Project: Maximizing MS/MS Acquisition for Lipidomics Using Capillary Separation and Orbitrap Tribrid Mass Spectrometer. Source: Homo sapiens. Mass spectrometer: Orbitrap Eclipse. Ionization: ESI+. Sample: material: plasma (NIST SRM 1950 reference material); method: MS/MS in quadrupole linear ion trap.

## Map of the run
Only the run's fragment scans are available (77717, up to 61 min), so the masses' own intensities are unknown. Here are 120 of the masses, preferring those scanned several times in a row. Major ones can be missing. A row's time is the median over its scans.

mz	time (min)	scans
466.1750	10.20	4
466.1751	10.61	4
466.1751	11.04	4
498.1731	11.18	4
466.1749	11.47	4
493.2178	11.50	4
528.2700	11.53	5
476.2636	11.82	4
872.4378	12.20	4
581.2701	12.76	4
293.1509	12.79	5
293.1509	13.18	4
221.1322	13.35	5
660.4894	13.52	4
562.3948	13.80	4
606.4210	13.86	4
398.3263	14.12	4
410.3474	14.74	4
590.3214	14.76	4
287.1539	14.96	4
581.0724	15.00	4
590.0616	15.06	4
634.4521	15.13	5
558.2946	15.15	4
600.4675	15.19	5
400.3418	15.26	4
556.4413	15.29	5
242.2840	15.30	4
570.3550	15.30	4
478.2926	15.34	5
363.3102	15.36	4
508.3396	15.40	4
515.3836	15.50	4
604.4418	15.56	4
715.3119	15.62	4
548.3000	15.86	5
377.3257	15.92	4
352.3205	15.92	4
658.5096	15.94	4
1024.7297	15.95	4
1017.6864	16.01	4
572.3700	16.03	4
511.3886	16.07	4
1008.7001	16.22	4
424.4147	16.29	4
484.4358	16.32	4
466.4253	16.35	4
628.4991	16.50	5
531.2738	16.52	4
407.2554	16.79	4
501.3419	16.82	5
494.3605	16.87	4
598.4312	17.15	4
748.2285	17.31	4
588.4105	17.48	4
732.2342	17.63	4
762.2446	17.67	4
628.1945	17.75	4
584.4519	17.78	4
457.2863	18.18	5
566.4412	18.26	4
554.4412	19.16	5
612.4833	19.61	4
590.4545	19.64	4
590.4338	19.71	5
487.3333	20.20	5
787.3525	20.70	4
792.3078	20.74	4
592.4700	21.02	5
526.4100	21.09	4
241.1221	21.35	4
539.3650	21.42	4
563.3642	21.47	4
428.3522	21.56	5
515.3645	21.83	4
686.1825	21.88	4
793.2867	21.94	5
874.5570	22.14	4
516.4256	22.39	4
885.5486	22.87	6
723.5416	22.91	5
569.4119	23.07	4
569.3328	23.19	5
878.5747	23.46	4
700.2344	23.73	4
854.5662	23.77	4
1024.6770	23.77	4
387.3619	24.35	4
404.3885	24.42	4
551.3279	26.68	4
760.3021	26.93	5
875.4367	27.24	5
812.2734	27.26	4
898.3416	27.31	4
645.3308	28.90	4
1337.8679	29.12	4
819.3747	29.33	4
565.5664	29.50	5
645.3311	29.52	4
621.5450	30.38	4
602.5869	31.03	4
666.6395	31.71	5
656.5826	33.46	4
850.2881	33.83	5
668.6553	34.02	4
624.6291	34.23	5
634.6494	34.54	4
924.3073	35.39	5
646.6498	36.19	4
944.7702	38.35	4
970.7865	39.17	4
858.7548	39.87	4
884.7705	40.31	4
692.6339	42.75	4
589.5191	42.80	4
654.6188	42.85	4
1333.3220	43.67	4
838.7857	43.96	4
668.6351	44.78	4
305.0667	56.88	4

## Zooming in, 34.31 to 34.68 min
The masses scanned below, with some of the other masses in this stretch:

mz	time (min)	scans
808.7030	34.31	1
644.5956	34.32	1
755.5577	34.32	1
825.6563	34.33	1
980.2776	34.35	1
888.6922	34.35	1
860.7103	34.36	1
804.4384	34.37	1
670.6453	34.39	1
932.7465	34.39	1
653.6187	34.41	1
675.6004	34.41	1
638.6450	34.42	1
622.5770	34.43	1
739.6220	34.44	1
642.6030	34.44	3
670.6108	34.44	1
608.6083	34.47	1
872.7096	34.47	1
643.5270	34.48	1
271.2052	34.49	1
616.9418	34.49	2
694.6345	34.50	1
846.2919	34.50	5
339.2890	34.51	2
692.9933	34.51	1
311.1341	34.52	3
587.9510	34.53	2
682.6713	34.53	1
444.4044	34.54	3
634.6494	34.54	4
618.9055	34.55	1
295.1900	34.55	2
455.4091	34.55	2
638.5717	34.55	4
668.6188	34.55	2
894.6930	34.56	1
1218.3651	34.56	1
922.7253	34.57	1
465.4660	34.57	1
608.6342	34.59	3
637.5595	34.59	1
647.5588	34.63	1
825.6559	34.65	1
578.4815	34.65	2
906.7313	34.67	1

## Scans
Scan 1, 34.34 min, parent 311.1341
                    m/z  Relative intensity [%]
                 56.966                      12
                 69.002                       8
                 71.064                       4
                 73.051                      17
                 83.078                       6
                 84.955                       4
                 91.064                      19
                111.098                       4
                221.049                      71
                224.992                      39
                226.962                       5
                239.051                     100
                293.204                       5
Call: Reads as siloxane background ion. This scan alone may not settle the call. (p = 0.93)

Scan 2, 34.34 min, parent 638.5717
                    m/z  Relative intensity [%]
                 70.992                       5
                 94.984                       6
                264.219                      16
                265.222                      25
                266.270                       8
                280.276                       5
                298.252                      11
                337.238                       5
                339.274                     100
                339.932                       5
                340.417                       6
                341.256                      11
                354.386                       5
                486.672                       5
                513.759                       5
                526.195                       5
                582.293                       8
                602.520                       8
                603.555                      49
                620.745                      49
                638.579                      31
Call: Tentative composition C39H76NO5+.

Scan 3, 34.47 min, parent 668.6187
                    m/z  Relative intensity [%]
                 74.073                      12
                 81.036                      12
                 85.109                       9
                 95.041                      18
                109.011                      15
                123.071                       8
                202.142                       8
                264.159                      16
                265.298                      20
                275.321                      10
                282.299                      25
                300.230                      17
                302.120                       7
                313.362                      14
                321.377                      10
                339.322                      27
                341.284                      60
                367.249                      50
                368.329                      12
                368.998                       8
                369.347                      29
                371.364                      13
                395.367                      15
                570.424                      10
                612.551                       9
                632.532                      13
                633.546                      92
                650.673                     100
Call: Tentative composition C41H82NO5+. Some main peaks are unassigned, so the spectrum may be mixed.

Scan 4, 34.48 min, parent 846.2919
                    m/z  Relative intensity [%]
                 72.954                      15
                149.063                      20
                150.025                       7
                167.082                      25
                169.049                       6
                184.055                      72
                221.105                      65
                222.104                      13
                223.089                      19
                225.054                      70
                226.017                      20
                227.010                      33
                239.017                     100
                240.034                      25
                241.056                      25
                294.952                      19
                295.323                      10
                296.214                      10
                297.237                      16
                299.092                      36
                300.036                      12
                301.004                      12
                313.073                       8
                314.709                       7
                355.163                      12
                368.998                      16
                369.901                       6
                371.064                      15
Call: Reads as siloxane background ion. This scan alone may not settle the call. (p = 0.93)

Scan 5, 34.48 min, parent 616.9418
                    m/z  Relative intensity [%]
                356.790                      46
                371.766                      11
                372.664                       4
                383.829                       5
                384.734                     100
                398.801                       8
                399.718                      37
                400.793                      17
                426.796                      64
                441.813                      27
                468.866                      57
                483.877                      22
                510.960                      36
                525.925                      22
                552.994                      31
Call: Reads as inorganic or metal-containing ion. (p = 0.65)

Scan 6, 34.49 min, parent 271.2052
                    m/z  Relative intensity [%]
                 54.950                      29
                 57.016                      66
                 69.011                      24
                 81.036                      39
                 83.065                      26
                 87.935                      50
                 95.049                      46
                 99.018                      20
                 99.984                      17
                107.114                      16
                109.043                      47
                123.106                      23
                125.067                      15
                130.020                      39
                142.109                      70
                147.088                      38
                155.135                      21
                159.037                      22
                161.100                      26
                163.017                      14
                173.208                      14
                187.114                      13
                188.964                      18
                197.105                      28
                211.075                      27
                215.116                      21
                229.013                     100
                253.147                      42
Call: No annotation.

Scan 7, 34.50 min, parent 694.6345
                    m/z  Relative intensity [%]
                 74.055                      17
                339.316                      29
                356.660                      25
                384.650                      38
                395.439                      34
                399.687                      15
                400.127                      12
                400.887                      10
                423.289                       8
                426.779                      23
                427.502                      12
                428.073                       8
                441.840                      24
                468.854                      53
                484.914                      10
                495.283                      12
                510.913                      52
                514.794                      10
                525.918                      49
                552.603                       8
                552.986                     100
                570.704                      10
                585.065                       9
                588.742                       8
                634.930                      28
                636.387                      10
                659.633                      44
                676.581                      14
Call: Reads as inorganic or metal-containing ion. (p = 0.65)

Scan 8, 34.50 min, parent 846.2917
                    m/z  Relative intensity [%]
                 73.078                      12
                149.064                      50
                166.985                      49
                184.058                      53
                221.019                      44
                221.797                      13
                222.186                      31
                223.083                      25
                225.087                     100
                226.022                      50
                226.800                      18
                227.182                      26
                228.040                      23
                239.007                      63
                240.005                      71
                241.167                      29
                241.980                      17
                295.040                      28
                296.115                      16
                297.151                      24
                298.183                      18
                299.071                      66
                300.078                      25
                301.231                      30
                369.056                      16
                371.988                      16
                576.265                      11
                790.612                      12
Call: Reads as siloxane background ion. This scan alone may not settle the call. (p = 0.93)

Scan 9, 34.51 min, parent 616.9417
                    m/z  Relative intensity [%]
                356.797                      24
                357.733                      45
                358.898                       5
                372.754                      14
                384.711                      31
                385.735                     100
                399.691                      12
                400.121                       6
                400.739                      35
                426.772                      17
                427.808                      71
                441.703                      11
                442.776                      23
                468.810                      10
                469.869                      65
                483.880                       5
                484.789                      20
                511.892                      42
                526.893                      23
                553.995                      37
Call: Reads as inorganic or metal-containing ion. (p = 0.65)

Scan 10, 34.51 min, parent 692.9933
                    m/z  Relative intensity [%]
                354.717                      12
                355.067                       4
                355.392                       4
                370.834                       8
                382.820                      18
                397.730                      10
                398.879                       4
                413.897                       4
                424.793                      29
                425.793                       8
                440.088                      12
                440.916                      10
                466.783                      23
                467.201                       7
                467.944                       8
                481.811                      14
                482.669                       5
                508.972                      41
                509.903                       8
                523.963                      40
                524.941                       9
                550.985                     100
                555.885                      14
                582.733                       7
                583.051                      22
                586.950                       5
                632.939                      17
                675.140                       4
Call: Reads as inorganic or metal-containing ion. (p = 0.65)

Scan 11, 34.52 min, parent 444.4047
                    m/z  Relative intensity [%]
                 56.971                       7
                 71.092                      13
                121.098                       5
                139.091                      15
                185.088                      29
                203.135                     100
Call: Ion formula C26H54NO4+; adduct and structure open. This scan alone may not settle the call. Some main peaks are unassigned, so the spectrum may be mixed.

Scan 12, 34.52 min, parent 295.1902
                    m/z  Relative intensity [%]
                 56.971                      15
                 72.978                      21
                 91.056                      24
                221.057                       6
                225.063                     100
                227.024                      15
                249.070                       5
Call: Reads as siloxane background ion. This scan alone may not settle the call. (p = 0.93)

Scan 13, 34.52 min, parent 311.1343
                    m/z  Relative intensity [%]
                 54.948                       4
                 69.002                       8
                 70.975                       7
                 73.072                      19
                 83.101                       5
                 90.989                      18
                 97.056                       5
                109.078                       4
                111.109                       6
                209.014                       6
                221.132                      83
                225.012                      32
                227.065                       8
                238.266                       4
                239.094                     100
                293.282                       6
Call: Reads as siloxane background ion. This scan alone may not settle the call. (p = 0.93)

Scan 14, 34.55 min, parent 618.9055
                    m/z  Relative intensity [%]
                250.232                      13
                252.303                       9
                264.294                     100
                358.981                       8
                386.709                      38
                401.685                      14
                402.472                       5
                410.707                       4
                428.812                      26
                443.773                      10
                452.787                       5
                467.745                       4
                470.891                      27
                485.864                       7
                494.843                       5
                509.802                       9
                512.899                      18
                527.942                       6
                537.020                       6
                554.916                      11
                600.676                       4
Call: Reads as inorganic or metal-containing ion. (p = 0.65)

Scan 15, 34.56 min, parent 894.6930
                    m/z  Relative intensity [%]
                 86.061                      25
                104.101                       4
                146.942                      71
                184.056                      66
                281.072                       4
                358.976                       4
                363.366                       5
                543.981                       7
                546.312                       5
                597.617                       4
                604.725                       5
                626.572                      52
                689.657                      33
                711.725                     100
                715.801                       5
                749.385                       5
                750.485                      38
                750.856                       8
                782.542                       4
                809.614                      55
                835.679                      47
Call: Likely the lipid PC 42:1 (C50H98NO8P, [M+Na]+). Another ion of the same compound would help confirm this. (p = 0.82).
Annotated peaks:
m/z 711.725 C49H93NO+•
m/z 626.572 C38H76NO5+
m/z 597.617 C39H81O3+

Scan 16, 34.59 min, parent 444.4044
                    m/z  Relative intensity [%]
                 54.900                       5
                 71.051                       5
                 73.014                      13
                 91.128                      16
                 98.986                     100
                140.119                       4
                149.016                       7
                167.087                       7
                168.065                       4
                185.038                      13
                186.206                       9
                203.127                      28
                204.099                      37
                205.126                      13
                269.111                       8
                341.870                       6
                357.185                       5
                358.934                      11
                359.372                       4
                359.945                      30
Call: Ion formula C26H54NO4+; adduct and structure open. This scan alone may not settle the call. Some main peaks are unassigned, so the spectrum may be mixed.

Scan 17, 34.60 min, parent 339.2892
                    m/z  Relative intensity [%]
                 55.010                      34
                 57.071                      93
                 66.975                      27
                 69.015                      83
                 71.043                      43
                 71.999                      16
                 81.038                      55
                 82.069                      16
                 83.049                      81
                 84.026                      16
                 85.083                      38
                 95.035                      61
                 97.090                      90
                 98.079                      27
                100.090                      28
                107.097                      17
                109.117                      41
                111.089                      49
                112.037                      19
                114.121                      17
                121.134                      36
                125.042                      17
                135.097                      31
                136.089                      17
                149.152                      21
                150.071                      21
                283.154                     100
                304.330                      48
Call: Unassigned.

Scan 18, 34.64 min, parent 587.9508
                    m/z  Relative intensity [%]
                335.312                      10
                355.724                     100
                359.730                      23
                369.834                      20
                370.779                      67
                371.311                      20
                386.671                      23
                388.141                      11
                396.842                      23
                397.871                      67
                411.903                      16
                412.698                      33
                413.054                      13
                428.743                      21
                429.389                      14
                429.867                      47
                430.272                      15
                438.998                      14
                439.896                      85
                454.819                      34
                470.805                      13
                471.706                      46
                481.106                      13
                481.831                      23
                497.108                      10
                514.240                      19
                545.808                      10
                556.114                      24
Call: Reads as inorganic or metal-containing ion. (p = 0.65)

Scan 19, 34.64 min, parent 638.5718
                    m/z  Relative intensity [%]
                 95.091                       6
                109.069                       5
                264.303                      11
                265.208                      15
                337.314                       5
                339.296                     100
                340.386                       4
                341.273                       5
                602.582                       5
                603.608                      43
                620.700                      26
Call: Tentative composition C39H76NO5+. Some main peaks are unassigned, so the spectrum may be mixed.

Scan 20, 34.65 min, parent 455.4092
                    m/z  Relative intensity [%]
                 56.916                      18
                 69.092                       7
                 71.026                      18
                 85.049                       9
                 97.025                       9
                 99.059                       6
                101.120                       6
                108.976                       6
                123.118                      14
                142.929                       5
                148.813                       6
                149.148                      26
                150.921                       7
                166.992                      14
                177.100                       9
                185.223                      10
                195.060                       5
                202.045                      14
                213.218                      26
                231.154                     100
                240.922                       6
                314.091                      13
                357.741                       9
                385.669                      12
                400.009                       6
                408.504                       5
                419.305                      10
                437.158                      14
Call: Tentative composition C28H55O4+. This scan alone may not settle the call. Some main peaks are unassigned, so the spectrum may be mixed.

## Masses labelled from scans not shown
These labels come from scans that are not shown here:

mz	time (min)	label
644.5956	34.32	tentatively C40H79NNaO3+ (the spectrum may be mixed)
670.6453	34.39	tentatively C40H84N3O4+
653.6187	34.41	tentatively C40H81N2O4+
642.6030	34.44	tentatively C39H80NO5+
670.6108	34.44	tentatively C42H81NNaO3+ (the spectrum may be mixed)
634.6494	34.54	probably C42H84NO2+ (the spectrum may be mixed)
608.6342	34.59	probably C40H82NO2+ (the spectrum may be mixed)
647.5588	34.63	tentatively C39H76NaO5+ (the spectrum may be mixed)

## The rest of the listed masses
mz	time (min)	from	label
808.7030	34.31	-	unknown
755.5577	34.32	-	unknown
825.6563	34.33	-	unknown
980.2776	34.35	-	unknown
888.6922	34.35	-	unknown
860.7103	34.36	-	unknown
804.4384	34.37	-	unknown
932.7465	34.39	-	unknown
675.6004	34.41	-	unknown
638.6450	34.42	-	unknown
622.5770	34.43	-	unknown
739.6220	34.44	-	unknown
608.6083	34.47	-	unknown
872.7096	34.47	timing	probably [M+H]+ of the molecule that gives 894.6930 (likely PC 42:1)
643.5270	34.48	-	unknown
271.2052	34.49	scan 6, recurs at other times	unknown (perhaps background, or a peak's tail)
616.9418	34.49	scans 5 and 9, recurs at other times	probably an inorganic or metal-containing ion (perhaps background, or a peak's tail)
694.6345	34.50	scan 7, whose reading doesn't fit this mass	unknown
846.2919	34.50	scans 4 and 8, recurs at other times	probably a siloxane background ion (perhaps background, or a peak's tail)
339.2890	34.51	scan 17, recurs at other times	unknown (perhaps background, or a peak's tail)
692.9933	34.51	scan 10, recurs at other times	probably an inorganic or metal-containing ion (perhaps background, or a peak's tail)
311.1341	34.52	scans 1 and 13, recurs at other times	probably a siloxane background ion (perhaps background, or a peak's tail)
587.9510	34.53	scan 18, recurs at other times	probably an inorganic or metal-containing ion (perhaps background, or a peak's tail)
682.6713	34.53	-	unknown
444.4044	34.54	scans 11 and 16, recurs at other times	probably C26H54NO4+ (the spectrum may be mixed) (perhaps background, or a peak's tail)
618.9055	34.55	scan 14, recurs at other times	probably an inorganic or metal-containing ion (perhaps background, or a peak's tail)
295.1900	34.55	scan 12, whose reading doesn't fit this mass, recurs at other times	unknown (perhaps background, or a peak's tail)
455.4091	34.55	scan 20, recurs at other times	tentatively C28H55O4+ (the spectrum may be mixed) (perhaps background, or a peak's tail)
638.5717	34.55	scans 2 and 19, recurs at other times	tentatively C39H76NO5+ (perhaps background, or a peak's tail)
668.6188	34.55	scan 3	tentatively C41H82NO5+ (the spectrum may be mixed)
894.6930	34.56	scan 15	likely PC 42:1, C50H98NO8P [M+Na]+
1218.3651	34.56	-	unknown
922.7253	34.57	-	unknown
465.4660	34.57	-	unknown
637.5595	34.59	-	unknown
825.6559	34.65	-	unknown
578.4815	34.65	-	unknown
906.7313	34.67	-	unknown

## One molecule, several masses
- At 34.56 min, 2 masses probably come from one molecule, likely PC 42:1 (C50H98NO8P): 894.6930 [M+Na]+ and 872.7096 [M+H]+.